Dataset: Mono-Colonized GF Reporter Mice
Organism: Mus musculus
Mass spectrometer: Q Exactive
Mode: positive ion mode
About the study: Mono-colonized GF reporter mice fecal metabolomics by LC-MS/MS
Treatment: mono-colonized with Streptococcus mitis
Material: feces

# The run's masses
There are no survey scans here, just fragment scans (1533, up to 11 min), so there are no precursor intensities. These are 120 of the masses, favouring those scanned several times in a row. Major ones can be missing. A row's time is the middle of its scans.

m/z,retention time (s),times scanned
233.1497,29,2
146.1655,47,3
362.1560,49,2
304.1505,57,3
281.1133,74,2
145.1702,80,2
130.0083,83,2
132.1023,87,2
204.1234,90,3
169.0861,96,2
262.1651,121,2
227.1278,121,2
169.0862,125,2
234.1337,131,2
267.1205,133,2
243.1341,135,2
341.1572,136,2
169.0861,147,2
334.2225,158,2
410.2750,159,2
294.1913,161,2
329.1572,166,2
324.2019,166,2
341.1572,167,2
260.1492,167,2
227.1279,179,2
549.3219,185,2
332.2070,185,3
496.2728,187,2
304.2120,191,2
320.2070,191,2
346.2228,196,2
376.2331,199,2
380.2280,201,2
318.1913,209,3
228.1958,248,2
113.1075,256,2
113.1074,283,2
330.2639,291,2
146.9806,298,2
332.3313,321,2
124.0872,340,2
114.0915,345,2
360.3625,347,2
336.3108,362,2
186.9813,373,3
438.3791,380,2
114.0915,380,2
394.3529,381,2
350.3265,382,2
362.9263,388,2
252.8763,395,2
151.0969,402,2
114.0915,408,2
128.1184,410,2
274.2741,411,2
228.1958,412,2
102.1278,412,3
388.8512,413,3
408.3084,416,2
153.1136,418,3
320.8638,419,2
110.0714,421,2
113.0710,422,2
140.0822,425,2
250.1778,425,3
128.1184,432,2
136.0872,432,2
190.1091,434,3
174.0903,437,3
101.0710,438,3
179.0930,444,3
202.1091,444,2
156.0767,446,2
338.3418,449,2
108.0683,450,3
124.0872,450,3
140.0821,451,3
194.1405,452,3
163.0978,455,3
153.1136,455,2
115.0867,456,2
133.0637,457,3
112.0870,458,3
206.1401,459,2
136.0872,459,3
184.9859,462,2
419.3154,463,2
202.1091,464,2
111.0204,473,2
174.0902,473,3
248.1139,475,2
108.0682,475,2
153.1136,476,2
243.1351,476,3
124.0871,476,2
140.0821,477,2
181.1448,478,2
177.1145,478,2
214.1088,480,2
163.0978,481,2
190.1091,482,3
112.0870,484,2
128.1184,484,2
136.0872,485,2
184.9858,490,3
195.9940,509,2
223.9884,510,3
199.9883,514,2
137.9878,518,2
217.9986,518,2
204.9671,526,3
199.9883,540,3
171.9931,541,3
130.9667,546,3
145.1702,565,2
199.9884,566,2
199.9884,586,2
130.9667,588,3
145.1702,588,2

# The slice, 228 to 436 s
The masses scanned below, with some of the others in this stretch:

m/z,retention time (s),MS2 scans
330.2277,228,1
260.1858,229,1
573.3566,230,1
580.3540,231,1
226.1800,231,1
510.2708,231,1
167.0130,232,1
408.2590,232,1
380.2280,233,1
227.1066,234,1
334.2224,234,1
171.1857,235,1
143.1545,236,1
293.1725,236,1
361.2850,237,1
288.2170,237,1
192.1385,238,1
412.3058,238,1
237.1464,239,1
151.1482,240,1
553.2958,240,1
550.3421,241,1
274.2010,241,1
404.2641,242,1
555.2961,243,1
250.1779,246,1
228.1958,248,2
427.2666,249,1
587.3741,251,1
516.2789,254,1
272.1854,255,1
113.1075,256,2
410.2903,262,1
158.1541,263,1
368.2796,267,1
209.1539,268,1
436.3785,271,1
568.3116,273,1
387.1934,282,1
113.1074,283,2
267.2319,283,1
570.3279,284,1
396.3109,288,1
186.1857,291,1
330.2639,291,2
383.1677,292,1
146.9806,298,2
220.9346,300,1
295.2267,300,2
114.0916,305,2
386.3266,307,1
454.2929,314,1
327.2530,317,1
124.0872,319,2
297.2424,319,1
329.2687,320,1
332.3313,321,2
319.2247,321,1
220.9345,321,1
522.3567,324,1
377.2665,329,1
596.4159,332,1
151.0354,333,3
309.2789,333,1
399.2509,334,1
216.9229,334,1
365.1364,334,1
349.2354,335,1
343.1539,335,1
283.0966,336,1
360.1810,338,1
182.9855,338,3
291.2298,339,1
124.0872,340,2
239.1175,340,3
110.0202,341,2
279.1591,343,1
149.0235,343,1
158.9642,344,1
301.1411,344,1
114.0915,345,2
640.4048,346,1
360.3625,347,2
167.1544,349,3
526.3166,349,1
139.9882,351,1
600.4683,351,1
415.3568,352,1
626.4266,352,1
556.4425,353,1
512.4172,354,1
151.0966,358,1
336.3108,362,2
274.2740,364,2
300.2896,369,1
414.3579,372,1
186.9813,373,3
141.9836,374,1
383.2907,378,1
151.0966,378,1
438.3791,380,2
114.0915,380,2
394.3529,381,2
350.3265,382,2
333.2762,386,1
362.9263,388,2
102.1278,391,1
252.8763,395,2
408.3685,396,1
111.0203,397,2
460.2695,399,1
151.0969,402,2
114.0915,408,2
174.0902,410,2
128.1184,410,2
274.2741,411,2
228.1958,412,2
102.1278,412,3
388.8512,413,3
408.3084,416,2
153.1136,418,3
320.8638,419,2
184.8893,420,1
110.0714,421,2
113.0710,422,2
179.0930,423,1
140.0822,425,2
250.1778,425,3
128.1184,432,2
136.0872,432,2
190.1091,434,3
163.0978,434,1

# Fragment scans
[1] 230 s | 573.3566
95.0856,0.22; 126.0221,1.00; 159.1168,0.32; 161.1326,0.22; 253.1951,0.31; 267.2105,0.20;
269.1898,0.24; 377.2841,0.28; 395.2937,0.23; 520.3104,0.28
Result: C29H53N2O7S+; most likely C29H49NO7S as [M+NH4]+. No structure assigned. Estimated probability 0.87. Class: Steroids and steroid derivatives.
Annotated peaks: 520.3104 C29H46NO5S+ (loss of 2 H2O + NH3); 269.1898 C19H25O+; 267.2105 C20H27+; 253.1951 C19H25+; 161.1326 C12H17+; 159.1168 C12H15+; 126.0221 C2H8NO3S+; 95.0856 C7H11+

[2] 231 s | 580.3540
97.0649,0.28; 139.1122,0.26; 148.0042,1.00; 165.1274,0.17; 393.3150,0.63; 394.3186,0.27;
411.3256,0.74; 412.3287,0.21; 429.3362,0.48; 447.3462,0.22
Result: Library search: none. No confident formula. By mass alone: 139.1122 C9H15O+, 97.0649 C6H9O+.

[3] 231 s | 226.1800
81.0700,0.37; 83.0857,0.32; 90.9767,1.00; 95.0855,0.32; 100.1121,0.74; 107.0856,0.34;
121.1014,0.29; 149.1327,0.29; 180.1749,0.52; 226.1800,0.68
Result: Tentative composition C13H24NO2+. Estimated probability 0.88.
Annotated peaks: 226.1800 precursor; 180.1749 C12H22N+ (loss of CH2O2); 149.1327 C11H17+ (loss of C2H7NO2); 121.1014 C9H13+; 107.0856 C8H11+; 100.1121 C6H14N+; 95.0855 C7H11+; 83.0857 C6H11+; 81.0700 C6H9+

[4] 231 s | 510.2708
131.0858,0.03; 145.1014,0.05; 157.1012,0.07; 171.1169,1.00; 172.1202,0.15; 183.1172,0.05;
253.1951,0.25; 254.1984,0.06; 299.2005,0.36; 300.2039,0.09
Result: Tentative composition C26H40NO9+. Estimated probability 0.58.
Annotated peaks: 299.2005 C20H27O2+; 253.1951 C19H25+; 183.1172 C14H15+; 171.1169 C13H15+; 157.1012 C12H13+; 145.1014 C11H13+

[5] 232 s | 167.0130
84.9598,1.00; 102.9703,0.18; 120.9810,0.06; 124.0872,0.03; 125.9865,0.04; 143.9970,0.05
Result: Likely inorganic or metal-containing ion. Estimated probability 0.80.

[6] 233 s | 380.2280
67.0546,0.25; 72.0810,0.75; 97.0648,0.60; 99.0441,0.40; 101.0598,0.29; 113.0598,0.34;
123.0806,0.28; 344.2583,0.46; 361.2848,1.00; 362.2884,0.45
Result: Composition C17H34NO8+; not identified further. This scan alone may not settle the call. Estimated probability 0.94.
Annotated peaks: 123.0806 C8H11O+; 113.0598 C6H9O2+; 101.0598 C5H9O2+; 99.0441 C5H7O2+; 97.0648 C6H9O+; 67.0546 C5H7+

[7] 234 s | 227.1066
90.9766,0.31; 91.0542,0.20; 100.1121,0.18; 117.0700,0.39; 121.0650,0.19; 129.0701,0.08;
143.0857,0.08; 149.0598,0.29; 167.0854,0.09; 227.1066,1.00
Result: C15H15O2+; most likely C15H14O2 as [M+H]+. No structure assigned. Estimated probability 0.72.
Annotated peaks: 227.1066 precursor; 167.0854 C13H11+ (loss of C2H4O2); 149.0598 C9H9O2+ (loss of C6H6); 143.0857 C11H11+ (loss of C4H4O2); 129.0701 C10H9+ (loss of C5H6O2); 121.0650 C8H9O+; 117.0700 C9H9+; 91.0542 C7H7+
Chance of each structure for C15H14O2 [M+H]+: Pinosylvin methyl ether, COc1cc(O)cc(C=Cc2ccccc2)c1 47%; none of these 53%

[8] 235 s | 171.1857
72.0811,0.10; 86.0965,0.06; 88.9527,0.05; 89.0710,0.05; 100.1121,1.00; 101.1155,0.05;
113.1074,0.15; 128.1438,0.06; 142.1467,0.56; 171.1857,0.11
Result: C10H23N2+; most likely C10H22N2 as [M+H]+. No structure assigned. Estimated probability 0.89.
Annotated peaks: 171.1857 precursor; 128.1438 C8H18N+ (loss of C2H5N); 113.1074 C6H13N2+ (loss of C4H10); 100.1121 C6H14N+ (loss of C4H9N); 86.0965 C5H12N+ (loss of C5H11N); 72.0811 C4H10N+ (loss of C6H13N)
Chance of each structure for C10H22N2 [M+H]+: N,N,N',N'-tetraethylethene-1,2-diamine, CCN(C=CN(CC)CC)CC 17%; none of these 83%

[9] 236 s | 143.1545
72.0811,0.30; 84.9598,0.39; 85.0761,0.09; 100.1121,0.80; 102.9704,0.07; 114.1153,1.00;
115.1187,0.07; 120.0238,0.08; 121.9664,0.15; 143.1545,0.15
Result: C8H19N2+; most likely C8H18N2 as [M+H]+. No structure assigned. Estimated probability 0.74.
Annotated peaks: 143.1545 precursor; 100.1121 C6H14N+ (loss of C2H5N); 85.0761 C4H9N2+ (loss of C4H10); 72.0811 C4H10N+ (loss of C4H9N)

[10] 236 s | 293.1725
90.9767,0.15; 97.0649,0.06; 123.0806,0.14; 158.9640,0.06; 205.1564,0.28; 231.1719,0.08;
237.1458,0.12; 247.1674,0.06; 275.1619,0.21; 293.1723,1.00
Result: C15H26NaO4+; most likely C15H26O4 as [M+Na]+. No structure assigned. Estimated probability 0.83.
Annotated peaks: 293.1723 precursor; 275.1619 C15H24NaO3+ (loss of H2O); 247.1674 C14H24NaO2+ (loss of CH2O2); 237.1458 C12H22NaO3+ (loss of C3H4O); 231.1719 C14H24NaO+ (loss of CH2O3); 205.1564 C12H22NaO+ (loss of C3H4O3); 123.0806 C8H11O+; 97.0649 C6H9O+

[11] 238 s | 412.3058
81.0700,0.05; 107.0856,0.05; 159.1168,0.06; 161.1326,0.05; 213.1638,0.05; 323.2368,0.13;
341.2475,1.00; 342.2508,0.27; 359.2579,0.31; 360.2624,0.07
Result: Tentatively Norcholic acid, CC(CC(=O)O)C1CCC2C3C(O)CC4CC(O)CCC4(C)C3CC(O)C12C (C23H38O5, [M+NH4]+). Estimated probability 0.53. Class: Steroids and steroid derivatives.
Annotated peaks: 359.2579 C23H35O3+ (loss of 2 H2O + NH3); 341.2475 C23H33O2+; 323.2368 C23H31O+; 213.1638 C16H21+; 161.1326 C12H17+; 159.1168 C12H15+; 107.0856 C8H11+; 81.0700 C6H9+
Chance of each structure for C23H38O5 [M+NH4]+: Norcholic acid, CC(CC(=O)O)C1CCC2C3C(O)CC4CC(O)CCC4(C)C3CC(O)C12C 53%; CC(CCC(=O)O)C1CCC2C1C(O)CC1C2C(O)CC2CC(O)CCC21C 8%; CC(CCC(=O)O)C1CCC2C3C(O)CC4CC(O)CCC4C3CC(O)C12C 5%; Noravicholic acid, CC(CC(=O)O)C1C(O)CC2C3C(O)CC4CC(O)CCC4(C)C3CCC21C 4%; CC(CCC(=O)O)C1C(O)CC2C1CCC1C2C(O)CC2CC(O)CCC21C 4%; none of these 26%

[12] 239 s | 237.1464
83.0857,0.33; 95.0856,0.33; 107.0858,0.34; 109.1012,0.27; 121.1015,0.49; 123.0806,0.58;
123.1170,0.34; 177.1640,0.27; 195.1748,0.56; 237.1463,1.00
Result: C12H22NaO3+; most likely C12H22O3 as [M+Na]+. No structure assigned. This ion alone may not settle the call. Estimated probability 0.89.
Annotated peaks: 237.1463 precursor; 123.1170 C9H15+; 123.0806 C8H11O+; 121.1015 C9H13+; 109.1012 C8H13+; 107.0858 C8H11+; 95.0856 C7H11+; 83.0857 C6H11+

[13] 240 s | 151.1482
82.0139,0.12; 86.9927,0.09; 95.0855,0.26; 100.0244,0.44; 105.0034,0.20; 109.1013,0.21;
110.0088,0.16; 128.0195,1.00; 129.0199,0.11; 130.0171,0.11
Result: Tentative composition C11H19+. Some main peaks are unassigned, so the spectrum may be mixed.

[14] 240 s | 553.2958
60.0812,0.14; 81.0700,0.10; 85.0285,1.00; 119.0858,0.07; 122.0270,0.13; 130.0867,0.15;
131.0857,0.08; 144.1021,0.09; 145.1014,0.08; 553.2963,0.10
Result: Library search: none. Ranked ion formulas (unconfirmed): C28H45N2O7S+, score 0.10. By mass alone: 145.1014 C11H13+, 144.1021 C7H14NO2+, 131.0857 C10H11+, 130.0867 C6H12NO2+, 119.0858 C9H11+, 85.0285 C4H5O2+, 81.0700 C6H9+, 60.0812 C3H10N+.

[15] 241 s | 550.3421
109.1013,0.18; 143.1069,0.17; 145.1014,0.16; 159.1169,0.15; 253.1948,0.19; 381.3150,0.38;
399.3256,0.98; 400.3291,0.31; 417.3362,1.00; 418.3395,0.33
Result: Composition C27H52NO8S+; not identified further.

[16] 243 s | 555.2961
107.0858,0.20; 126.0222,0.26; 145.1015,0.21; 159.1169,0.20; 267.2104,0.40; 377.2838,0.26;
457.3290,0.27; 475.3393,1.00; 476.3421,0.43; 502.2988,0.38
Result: C27H48NaO8S+; most likely C27H48O8S as [M+Na]+. No structure assigned. Estimated probability 0.90. Class: Steroids and steroid derivatives. This scan alone may not settle the call.
Annotated peaks: 502.2988 C26H46O7S+•; 475.3393 C27H48NaO5+ (loss of SO3); 457.3290 C27H46NaO4+ (loss of H2O4S); 267.2104 C20H27+; 159.1169 C12H15+; 145.1015 C11H13+; 107.0858 C8H11+
Chance of each structure for C27H48O8S [M+Na]+: CC(C)C(O)CCC(C)C1CC(OS(=O)(=O)O)C2C3CC(O)C4(O)CC(O)CCC4(C)C3CCC12C 6%; 5b-Cyprinol sulfate, CC(CCCC(CO)COS(=O)(=O)O)C1CCC2C3C(O)CC4CC(O)CCC4(C)C3CC(O)C12C 3%; CC(C)CCCC(C)C1C(OS(=O)(=O)O)C(O)C2C3CC(O)C4(O)CC(O)CCC4(C)C3CCC21C 3%; none of these 88%

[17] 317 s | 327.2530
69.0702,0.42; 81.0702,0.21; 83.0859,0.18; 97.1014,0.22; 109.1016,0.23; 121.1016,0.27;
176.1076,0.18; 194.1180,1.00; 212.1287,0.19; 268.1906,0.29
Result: C19H35O4+; most likely C19H34O4 as [M+H]+. No structure assigned. Estimated probability 0.77.
Annotated peaks: 121.1016 C9H13+; 109.1016 C8H13+; 97.1014 C7H13+; 83.0859 C6H11+; 81.0702 C6H9+; 69.0702 C5H9+

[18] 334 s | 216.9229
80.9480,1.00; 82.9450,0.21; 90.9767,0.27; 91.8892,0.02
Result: Probably not a sample metabolite as such: salt cluster ion, C2O2ClF3Na3+. Estimated probability 0.97.

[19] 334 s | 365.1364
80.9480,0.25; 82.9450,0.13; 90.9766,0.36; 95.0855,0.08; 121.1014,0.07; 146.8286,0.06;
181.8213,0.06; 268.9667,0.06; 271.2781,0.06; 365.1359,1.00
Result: Tentative composition C20H22NaO5+. This scan alone may not settle the call.

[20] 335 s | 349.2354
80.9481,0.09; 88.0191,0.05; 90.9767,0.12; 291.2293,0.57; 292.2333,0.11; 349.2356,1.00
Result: Tentative composition C19H34NaO4+. This ion alone may not settle the call. Estimated probability 0.58.
Annotated peaks: 349.2356 precursor; 291.2293 C17H32NaO2+ (loss of C2H2O2)

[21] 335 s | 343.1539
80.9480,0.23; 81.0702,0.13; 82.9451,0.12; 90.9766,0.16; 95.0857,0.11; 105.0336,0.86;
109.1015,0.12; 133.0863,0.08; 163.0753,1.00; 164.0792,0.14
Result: [M+H]+ of C20H22O5; a weak lead is Di(propylene glycol) dibenzoate, CC(COCC(C)OC(=O)c1ccccc1)OC(=O)c1ccccc1 or something close to it. Estimated probability 0.65. Class: Benzene and substituted derivatives.
Annotated peaks: 163.0753 C10H11O2+; 109.1015 C8H13+; 105.0336 C7H5O+; 95.0857 C7H11+; 81.0702 C6H9+
Chance of each structure for C20H22O5 [M+H]+: Di(propylene glycol) dibenzoate, CC(COCC(C)OC(=O)c1ccccc1)OC(=O)c1ccccc1 29%; 2-(2-benzoyloxypropoxy)propyl benzoate, CC(COC(=O)c1ccccc1)OCC(C)OC(=O)c1ccccc1 18%; 3-(3-benzoyloxypropoxy)propyl benzoate, O=C(OCCCOCCCOC(=O)c1ccccc1)c1ccccc1 9%; 1-(1-benzoyloxypropoxy)propyl benzoate, CCC(OC(=O)c1ccccc1)OC(CC)OC(=O)c1ccccc1 4%; none of these 40%

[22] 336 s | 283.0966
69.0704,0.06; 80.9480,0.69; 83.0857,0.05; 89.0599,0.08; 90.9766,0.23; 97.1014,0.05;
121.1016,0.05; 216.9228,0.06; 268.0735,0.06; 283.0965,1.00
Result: Tentative composition C17H15O4+. This scan alone may not settle the call.

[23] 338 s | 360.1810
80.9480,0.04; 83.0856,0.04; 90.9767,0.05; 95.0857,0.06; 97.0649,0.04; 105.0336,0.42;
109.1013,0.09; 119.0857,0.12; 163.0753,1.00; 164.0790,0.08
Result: Comes out with scan 21, and the two masses fit one molecule, C20H22O5, as [M+H]+ there and [M+NH4]+ here. Tentatively Di(propylene glycol) dibenzoate, CC(COCC(C)OC(=O)c1ccccc1)OC(=O)c1ccccc1 (C20H22O5, [M+NH4]+). Estimated probability 0.60. Class: Benzene and substituted derivatives.
Annotated peaks: 163.0753 C10H11O2+; 119.0857 C9H11+; 109.1013 C8H13+; 105.0336 C7H5O+; 95.0857 C7H11+; 83.0856 C6H11+
Chance of each structure for C20H22O5 [M+NH4]+: Di(propylene glycol) dibenzoate, CC(COCC(C)OC(=O)c1ccccc1)OC(=O)c1ccccc1 60%; 2-(2-benzoyloxypropoxy)propyl benzoate, CC(COC(=O)c1ccccc1)OCC(C)OC(=O)c1ccccc1 14%; 2-(1-benzoyloxypropan-2-yloxy)propyl benzoate, CC(COC(=O)c1ccccc1)OC(C)COC(=O)c1ccccc1 6%; 3-(3-benzoyloxypropoxy)propyl benzoate, O=C(OCCCOCCCOC(=O)c1ccccc1)c1ccccc1 4%; none of these 16%

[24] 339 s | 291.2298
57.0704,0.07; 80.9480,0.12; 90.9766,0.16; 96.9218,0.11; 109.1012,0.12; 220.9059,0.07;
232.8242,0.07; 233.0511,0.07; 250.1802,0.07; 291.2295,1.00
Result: Composition C17H32NaO2+; not identified further. This ion alone may not settle the call.

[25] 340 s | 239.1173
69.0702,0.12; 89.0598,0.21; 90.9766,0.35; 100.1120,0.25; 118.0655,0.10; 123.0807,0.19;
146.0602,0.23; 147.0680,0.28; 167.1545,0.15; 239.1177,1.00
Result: Tentative composition C15H15N2O+. This spectrum alone may not be enough to confirm it.

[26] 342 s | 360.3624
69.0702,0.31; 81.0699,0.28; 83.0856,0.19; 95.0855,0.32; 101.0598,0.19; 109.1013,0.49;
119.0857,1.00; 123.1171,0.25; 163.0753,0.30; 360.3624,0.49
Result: Tentative composition C25H46N+. Estimated probability 0.81.
Annotated peaks: 360.3624 precursor; 123.1171 C9H15+; 119.0857 C9H11+; 109.1013 C8H13+; 95.0855 C7H11+; 83.0856 C6H11+; 81.0699 C6H9+; 69.0702 C5H9+

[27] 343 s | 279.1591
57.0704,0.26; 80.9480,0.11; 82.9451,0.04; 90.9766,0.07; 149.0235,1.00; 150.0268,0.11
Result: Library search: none. Ranked ion formulas (unconfirmed): C16H23O4+, score 0.57. If right, neutral C16H22O4, [M+H]+. Under C16H23O4+: assigned ions: 149.0235 C8H5O3+, 57.0704 C4H9+.

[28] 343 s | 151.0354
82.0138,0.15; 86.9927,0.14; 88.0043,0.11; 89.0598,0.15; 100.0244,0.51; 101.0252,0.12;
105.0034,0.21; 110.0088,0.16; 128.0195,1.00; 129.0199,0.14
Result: Probably not a sample metabolite as such: magnesium adduct ion, MgC5H7N2O2+. Estimated probability 0.79.

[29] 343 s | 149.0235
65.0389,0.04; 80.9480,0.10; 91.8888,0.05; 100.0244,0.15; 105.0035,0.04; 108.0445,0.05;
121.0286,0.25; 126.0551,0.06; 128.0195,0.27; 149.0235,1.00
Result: Composition C8H5O3+; not identified further. This scan alone may not settle the call.

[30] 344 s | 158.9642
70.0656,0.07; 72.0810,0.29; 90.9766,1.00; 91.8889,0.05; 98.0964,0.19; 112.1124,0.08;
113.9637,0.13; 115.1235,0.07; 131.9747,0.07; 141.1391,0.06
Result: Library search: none. No confident formula.

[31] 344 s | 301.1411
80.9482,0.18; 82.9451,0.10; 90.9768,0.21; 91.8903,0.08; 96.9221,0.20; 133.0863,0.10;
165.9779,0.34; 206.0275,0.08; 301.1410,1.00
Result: Composition C16H22NaO4+; not identified further. This ion alone may not settle the call.

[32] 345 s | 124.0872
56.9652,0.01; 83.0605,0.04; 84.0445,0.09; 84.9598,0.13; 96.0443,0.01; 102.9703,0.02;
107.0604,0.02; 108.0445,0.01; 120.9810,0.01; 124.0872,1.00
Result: Tentative composition C6H10N3+. This spectrum alone may not be enough to confirm it.

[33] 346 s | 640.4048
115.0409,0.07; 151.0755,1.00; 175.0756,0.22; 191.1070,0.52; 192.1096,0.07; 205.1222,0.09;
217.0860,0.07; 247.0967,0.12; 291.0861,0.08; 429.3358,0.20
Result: Tentative composition C34H58NO10+. Estimated probability 0.66.
Annotated peaks: 429.3358 C28H45O3+; 291.0861 C15H15O6+; 247.0967 C14H15O4+; 217.0860 C13H13O3+; 205.1222 C13H17O2+; 191.1070 C12H15O2+; 175.0756 C11H11O2+; 151.0755 C9H11O2+
Chance of each structure for C34H54O10 [M+NH4]+: Cc1c(OC2OC(C(=O)O)C(O)C(O)C2O)cc2c(c1C)OC(C)(CCCC(C)CCCC(C)CCCC(C)C(=O)O)CC2 (in silico) 7%; Cc1c(O)cc2c(c1C)OC(C)(CCCC(C)CCCC(C)CCCC(C)C(=O)OC1OC(C(=O)O)C(O)C(O)C1O)CC2 (in silico) 3%; none of these 90%

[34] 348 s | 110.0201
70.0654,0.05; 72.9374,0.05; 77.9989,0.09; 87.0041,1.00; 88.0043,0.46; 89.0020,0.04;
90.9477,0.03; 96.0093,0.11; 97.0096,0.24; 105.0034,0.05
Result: Likely inorganic or metal-containing ion. Estimated probability 0.91.

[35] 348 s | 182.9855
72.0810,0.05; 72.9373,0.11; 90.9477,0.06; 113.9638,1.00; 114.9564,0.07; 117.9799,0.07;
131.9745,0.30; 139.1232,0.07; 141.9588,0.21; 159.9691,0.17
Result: Likely inorganic or metal-containing ion. Estimated probability 0.80.

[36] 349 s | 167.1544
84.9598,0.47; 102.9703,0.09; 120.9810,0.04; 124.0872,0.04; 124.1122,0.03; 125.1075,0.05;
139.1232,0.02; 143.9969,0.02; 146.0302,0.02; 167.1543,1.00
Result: Tentative composition C10H19N2+. This spectrum alone may not be enough to confirm it.

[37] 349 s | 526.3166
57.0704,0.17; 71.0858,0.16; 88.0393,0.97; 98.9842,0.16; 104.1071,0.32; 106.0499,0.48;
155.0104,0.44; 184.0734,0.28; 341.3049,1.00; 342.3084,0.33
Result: Tentatively the lipid LPS 18:0 (C24H48NO9P, [M+H]+). Estimated probability 0.92.
Annotated peaks: 341.3049 C21H41O3+; 184.0734 C5H15NO4P+; 155.0104 C3H8O5P+; 106.0499 C3H8NO3+; 104.1071 C5H14NO+; 98.9842 H4O4P+; 88.0393 C3H6NO2+; 71.0858 C5H11+; 57.0704 C4H9+

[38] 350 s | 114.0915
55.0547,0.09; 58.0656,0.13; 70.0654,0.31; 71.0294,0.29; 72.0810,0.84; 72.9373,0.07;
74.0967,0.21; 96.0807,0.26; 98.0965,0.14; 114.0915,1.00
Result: C6H12NO+; most likely C6H11NO as [M+H]+. No structure assigned. Estimated probability 0.87.
Annotated peaks: 114.0915 precursor; 96.0807 C6H10N+ (loss of H2O); 72.0810 C4H10N+ (loss of C2H2O); 70.0654 C4H8N+ (loss of C2H4O); 58.0656 C3H8N+ (loss of C3H4O); 55.0547 C4H7+ (loss of C2H5NO)
Chance of each structure for C6H11NO [M+H]+: 3-iminohexan-2-one, CCCC(=N)C(C)=O 8%; 2-Acetylpyrrolidine, CC(=O)C1CCCN1 5%; 5-iminohexan-2-one, CC(=N)CCC(C)=O 3%; none of these 84%

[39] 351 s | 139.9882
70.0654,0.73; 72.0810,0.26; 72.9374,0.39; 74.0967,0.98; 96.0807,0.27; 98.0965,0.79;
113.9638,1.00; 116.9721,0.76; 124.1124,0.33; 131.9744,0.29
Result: Likely inorganic or metal-containing ion. This scan alone may not settle the call. Estimated probability 0.78.

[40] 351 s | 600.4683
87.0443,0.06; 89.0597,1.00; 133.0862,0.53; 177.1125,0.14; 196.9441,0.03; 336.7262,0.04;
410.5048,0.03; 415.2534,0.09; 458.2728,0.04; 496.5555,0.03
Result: [M+NH4]+ of C30H62O10; probably Polidocanol, CCCCCCCCCCCCOCCOCCOCCOCCOCCOCCOCCOCCOCCO or a near isomer. Estimated probability 0.84. Class: Organooxygen compounds.
Annotated peaks: 415.2534 C18H39O10+; 177.1125 C8H17O4+; 133.0862 C6H13O3+; 89.0597 C4H9O2+; 87.0443 C4H7O2+

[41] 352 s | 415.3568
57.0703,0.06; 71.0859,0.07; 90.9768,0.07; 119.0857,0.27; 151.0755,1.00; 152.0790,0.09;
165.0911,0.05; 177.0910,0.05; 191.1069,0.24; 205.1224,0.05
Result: Tentative composition C28H47O2+. Estimated probability 0.74.
Annotated peaks: 205.1224 C13H17O2+; 191.1069 C12H15O2+; 177.0910 C11H13O2+; 165.0911 C10H13O2+; 151.0755 C9H11O2+; 119.0857 C9H11+; 71.0859 C5H11+; 57.0703 C4H9+
Chance of each structure for C28H46O2 [M+H]+: CC(C)=CCCC(C)CCCC(C)CCCC1(C)CCc2cc(O)c(C)c(C)c2O1 18%; CC(C)=CCCC(C)CCCC(C)CCCC1(C)CCc2c(C)c(O)cc(C)c2O1 16%; none of these 66%

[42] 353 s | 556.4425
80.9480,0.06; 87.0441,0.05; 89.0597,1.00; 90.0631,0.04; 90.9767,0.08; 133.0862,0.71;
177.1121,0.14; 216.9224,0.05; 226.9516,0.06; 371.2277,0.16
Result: [M+NH4]+ of C28H58O9; probably Octaethylene glycol monododecyl ether, CCCCCCCCCCCCOCCOCCOCCOCCOCCOCCOCCOCCO or a near isomer. Estimated probability 0.72.
Annotated peaks: 371.2277 C16H35O9+; 177.1121 C8H17O4+; 133.0862 C6H13O3+; 89.0597 C4H9O2+; 87.0441 C4H7O2+

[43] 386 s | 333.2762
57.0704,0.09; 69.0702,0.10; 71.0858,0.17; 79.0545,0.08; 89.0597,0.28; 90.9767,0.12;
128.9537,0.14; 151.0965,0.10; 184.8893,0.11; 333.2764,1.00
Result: Tentatively the lipid FA 18:1 ethyl ester (C20H38O2, [M+Na]+).

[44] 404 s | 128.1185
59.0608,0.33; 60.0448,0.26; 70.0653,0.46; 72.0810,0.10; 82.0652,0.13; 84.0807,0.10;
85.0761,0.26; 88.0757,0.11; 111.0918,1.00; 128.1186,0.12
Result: C6H14N3+; most likely C6H13N3 as [M+H]+. No structure assigned. Estimated probability 0.84.
Annotated peaks: 128.1186 precursor; 111.0918 C6H11N2+ (loss of NH3); 85.0761 C4H9N2+ (loss of C2H5N); 84.0807 C5H10N+ (loss of CH4N2); 82.0652 C5H8N+ (loss of CH6N2); 72.0810 C4H10N+ (loss of C2H4N2); 70.0653 C4H8N+ (loss of C2H6N2); 59.0608 C2H7N2+ (loss of C4H7N)

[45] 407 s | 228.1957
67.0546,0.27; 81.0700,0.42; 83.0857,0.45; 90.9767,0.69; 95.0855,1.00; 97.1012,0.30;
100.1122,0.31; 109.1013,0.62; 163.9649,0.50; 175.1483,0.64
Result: Composition C13H26NO2+; not identified further. Estimated probability 1.00.
Annotated peaks: 175.1483 C13H19+ (loss of 2 H2O + NH3); 109.1013 C8H13+; 100.1122 C6H14N+; 97.1012 C7H13+; 95.0855 C7H11+; 83.0857 C6H11+; 81.0700 C6H9+; 67.0546 C5H7+

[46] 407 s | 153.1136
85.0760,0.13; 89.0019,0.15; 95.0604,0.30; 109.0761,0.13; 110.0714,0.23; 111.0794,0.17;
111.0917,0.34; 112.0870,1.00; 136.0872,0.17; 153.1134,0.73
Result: Composition C7H13N4+; not identified further. Estimated probability 1.00.
Annotated peaks: 153.1134 precursor; 136.0872 C7H10N3+ (loss of NH3); 112.0870 C5H10N3+ (loss of C2H3N); 111.0917 C6H11N2+ (loss of CH2N2); 110.0714 C5H8N3+ (loss of C2H5N); 109.0761 C6H9N2+ (loss of CH4N2); 95.0604 C5H7N2+ (loss of C2H6N2); 85.0760 C4H9N2+ (loss of C3H4N2)

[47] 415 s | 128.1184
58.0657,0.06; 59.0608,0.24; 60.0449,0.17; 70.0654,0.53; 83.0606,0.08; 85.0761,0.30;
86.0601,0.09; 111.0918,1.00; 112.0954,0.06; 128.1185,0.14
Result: Composition C6H14N3+; not identified further. Estimated probability 1.00.
Annotated peaks: 128.1185 precursor; 111.0918 C6H11N2+ (loss of NH3); 85.0761 C4H9N2+ (loss of C2H5N); 83.0606 C4H7N2+ (loss of C2H7N); 70.0654 C4H8N+ (loss of C2H6N2); 59.0608 C2H7N2+ (loss of C4H7N); 58.0657 C3H8N+ (loss of C3H6N2)
Chance of each structure for C6H13N3 [M+H]+: 2-(2-methyl-4,5-dihydroimidazol-1-yl)ethanamine, CC1=NCCN1CCN 10%; none of these 90%

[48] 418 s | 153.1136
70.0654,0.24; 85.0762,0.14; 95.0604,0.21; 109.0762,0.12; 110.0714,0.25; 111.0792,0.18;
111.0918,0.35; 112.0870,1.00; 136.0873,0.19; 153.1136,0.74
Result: Composition C7H13N4+; not identified further. Estimated probability 1.00.
Annotated peaks: 153.1136 precursor; 136.0873 C7H10N3+ (loss of NH3); 112.0870 C5H10N3+ (loss of C2H3N); 111.0918 C6H11N2+ (loss of CH2N2); 110.0714 C5H8N3+ (loss of C2H5N); 109.0762 C6H9N2+ (loss of CH4N2); 95.0604 C5H7N2+ (loss of C2H6N2); 85.0762 C4H9N2+ (loss of C3H4N2); 70.0654 C4H8N+ (loss of C3H5N3)

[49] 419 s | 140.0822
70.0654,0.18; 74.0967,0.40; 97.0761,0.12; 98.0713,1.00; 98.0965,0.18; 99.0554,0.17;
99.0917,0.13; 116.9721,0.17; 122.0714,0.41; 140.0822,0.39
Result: C6H10N3O+; most likely C6H9N3O as [M+H]+. No structure assigned. Estimated probability 0.91.
Annotated peaks: 140.0822 precursor; 122.0714 C6H8N3+ (loss of H2O); 99.0554 C4H7N2O+ (loss of C2H3N); 98.0713 C4H8N3+ (loss of C2H2O); 97.0761 C5H9N2+ (loss of HNCO); 70.0654 C4H8N+ (loss of C2H2N2O)

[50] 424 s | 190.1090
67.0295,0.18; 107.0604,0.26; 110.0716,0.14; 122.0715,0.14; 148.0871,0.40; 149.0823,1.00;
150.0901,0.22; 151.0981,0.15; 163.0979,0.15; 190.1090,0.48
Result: Composition C9H12N5+; not identified further. Estimated probability 0.99.
Annotated peaks: 190.1090 precursor; 163.0979 C8H11N4+ (loss of HCN); 151.0981 C7H11N4+ (loss of C2HN); 150.0901 C7H10N4+•; 149.0823 C7H9N4+ (loss of C2H3N); 148.0871 C8H10N3+ (loss of CH2N2); 122.0715 C6H8N3+ (loss of C3H4N2); 110.0716 C5H8N3+ (loss of C4H4N2); 107.0604 C6H7N2+ (loss of C3H5N3); 67.0295 C3H3N2+

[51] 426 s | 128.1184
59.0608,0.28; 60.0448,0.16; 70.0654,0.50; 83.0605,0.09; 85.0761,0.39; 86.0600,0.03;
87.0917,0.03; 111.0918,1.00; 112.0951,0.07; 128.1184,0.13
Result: Composition C6H14N3+; not identified further. Estimated probability 1.00.
Annotated peaks: 128.1184 precursor; 111.0918 C6H11N2+ (loss of NH3); 85.0761 C4H9N2+ (loss of C2H5N); 83.0605 C4H7N2+ (loss of C2H7N); 70.0654 C4H8N+ (loss of C2H6N2); 59.0608 C2H7N2+ (loss of C4H7N)
Chance of each structure for C6H13N3 [M+H]+: 2-(2-methyl-4,5-dihydroimidazol-1-yl)ethanamine, CC1=NCCN1CCN 10%; none of these 90%

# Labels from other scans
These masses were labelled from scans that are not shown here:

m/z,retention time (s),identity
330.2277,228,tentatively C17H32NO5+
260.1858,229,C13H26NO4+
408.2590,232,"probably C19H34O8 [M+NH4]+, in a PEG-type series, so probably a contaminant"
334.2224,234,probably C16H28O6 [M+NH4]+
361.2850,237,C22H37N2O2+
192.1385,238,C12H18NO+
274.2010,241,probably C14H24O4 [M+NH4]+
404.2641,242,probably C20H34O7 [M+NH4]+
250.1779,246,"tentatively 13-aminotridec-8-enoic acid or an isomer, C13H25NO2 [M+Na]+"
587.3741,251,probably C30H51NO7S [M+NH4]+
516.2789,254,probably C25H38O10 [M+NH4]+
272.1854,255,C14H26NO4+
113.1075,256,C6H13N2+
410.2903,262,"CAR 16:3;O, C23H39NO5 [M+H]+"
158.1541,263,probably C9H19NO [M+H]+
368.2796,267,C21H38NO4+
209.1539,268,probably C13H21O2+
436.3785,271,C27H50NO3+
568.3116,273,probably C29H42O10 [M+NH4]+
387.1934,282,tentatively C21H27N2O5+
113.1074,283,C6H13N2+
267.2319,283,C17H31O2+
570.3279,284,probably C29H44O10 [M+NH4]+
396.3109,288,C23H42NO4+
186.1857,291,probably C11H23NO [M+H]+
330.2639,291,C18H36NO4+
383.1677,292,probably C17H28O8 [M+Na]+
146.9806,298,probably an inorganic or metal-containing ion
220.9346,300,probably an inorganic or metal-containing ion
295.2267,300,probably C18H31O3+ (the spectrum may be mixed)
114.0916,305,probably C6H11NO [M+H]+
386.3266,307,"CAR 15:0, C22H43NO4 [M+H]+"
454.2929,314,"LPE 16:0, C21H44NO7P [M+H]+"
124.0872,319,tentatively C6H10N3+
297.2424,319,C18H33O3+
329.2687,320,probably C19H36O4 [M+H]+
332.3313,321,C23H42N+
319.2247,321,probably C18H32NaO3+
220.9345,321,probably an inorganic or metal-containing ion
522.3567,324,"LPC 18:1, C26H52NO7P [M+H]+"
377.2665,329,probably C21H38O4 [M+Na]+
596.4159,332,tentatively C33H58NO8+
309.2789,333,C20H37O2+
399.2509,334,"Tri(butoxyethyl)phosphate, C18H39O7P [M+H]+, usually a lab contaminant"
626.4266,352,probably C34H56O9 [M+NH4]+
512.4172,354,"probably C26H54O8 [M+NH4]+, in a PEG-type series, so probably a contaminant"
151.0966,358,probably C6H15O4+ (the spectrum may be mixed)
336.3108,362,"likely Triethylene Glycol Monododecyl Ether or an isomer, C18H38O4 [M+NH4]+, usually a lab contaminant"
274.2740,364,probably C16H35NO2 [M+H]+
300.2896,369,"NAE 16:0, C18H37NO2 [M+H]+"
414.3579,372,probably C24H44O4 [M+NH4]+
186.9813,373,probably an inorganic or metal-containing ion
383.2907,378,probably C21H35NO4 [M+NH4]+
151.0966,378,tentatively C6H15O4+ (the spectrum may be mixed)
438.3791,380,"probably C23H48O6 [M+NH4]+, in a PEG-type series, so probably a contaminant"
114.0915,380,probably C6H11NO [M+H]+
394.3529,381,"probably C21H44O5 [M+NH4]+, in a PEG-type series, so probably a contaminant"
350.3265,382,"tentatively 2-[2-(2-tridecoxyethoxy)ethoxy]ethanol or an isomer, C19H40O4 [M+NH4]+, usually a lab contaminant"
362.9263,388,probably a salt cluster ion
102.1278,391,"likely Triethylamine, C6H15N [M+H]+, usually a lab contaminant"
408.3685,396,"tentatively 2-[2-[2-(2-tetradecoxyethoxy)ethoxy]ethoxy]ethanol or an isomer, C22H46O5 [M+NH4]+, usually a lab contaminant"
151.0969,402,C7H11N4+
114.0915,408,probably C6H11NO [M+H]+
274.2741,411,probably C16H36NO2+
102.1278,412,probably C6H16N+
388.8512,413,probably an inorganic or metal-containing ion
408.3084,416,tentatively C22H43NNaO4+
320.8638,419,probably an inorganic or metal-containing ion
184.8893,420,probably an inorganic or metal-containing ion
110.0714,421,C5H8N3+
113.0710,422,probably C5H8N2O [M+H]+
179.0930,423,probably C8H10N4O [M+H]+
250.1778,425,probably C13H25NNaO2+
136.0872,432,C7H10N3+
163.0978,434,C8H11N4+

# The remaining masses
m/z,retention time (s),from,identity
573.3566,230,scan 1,probably C29H49NO7S [M+NH4]+
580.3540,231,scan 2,no label
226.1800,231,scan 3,tentatively C13H24NO2+
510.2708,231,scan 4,tentatively C26H40NO9+
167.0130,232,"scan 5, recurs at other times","probably an inorganic or metal-containing ion (perhaps background, or a peak's tail)"
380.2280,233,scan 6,probably C17H34NO8+
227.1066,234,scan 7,probably C15H14O2 [M+H]+
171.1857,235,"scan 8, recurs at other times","probably C10H22N2 [M+H]+ (perhaps background, or a peak's tail)"
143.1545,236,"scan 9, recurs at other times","probably C8H18N2 [M+H]+ (perhaps background, or a peak's tail)"
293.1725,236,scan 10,probably C15H26O4 [M+Na]+
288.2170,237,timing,probably [M+NH4]+ of the molecule that gives 293.1725 (C15H26O4)
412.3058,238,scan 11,"tentatively Norcholic acid, C23H38O5 [M+NH4]+"
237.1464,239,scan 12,probably C12H22O3 [M+Na]+
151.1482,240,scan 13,tentatively C11H19+ (the spectrum may be mixed)
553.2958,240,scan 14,no label
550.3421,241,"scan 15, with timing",probably [M+NH4]+ of the molecule that gives 555.2961 (C27H48O8S)
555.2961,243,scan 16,probably C27H48O8S [M+Na]+
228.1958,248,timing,probably [M+H]+ of the molecule that gives 250.1779 (tentatively 13-aminotridec-8-enoic acid or an isomer)
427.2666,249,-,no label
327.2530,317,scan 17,probably C19H34O4 [M+H]+
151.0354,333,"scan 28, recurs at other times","probably a magnesium adduct ion (perhaps background, or a peak's tail)"
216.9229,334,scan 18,probably a salt cluster ion
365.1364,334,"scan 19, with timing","probably [M+Na]+ of the molecule that gives 343.1539 (tentatively Di(propylene glycol) dibenzoate or an isomer), usually a lab contaminant"
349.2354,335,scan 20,tentatively C19H34NaO4+
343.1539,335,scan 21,"tentatively Di(propylene glycol) dibenzoate or an isomer, C20H22O5 [M+H]+, usually a lab contaminant"
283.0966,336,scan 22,tentatively C17H15O4+
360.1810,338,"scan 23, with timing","probably [M+NH4]+ of the molecule that gives 343.1539 (tentatively Di(propylene glycol) dibenzoate or an isomer), usually a lab contaminant"
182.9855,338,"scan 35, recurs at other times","probably an inorganic or metal-containing ion (perhaps background, or a peak's tail)"
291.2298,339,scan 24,probably C17H32NaO2+
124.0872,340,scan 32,tentatively C6H10N3+
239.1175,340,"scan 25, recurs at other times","tentatively C15H15N2O+ (perhaps background, or a peak's tail)"
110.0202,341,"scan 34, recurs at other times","probably an inorganic or metal-containing ion (perhaps background, or a peak's tail)"
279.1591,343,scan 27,no label
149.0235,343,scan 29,probably C8H5O3+
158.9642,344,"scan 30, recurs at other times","no label (perhaps background, or a peak's tail)"
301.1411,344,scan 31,probably C16H22NaO4+
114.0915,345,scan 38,probably C6H11NO [M+H]+
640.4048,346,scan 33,tentatively C34H58NO10+
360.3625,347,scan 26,tentatively C25H46N+
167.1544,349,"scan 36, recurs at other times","tentatively C10H19N2+ (perhaps background, or a peak's tail)"
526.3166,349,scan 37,"tentatively LPS 18:0, C24H48NO9P [M+H]+"
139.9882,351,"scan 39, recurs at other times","probably an inorganic or metal-containing ion (perhaps background, or a peak's tail)"
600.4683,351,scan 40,"likely Polidocanol or an isomer, C30H62O10 [M+NH4]+, usually a lab contaminant"
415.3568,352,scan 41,tentatively C28H47O2+
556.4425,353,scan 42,"likely Octaethylene glycol monododecyl ether or an isomer, C28H58O9 [M+NH4]+, usually a lab contaminant"
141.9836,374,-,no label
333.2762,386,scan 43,"tentatively FA 18:1 ethyl ester, C20H38O2 [M+Na]+"
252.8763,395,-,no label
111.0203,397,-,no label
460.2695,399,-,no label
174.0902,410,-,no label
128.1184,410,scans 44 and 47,probably C6H13N3 [M+H]+
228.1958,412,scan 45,C13H26NO2+
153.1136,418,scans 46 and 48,C7H13N4+
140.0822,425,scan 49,probably C6H9N3O [M+H]+
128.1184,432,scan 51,C6H14N3+
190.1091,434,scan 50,C9H12N5+

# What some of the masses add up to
- At 236 s, 2 masses probably come from one molecule, C15H26O4: 293.1725 [M+Na]+ and 288.2170 [M+NH4]+.
- At 243 s, 2 masses probably come from one molecule, C27H48O8S: 555.2961 [M+Na]+ and 550.3421 [M+NH4]+.
- At 246 s, 2 masses probably come from one molecule, tentatively 13-aminotridec-8-enoic acid or an isomer (C13H25NO2): 250.1779 [M+Na]+ and 228.1958 [M+H]+.
- At 335 s, 3 masses probably come from one molecule, tentatively Di(propylene glycol) dibenzoate or an isomer (C20H22O5), usually a lab contaminant: 343.1539 [M+H]+, 365.1364 [M+Na]+ and 360.1810 [M+NH4]+.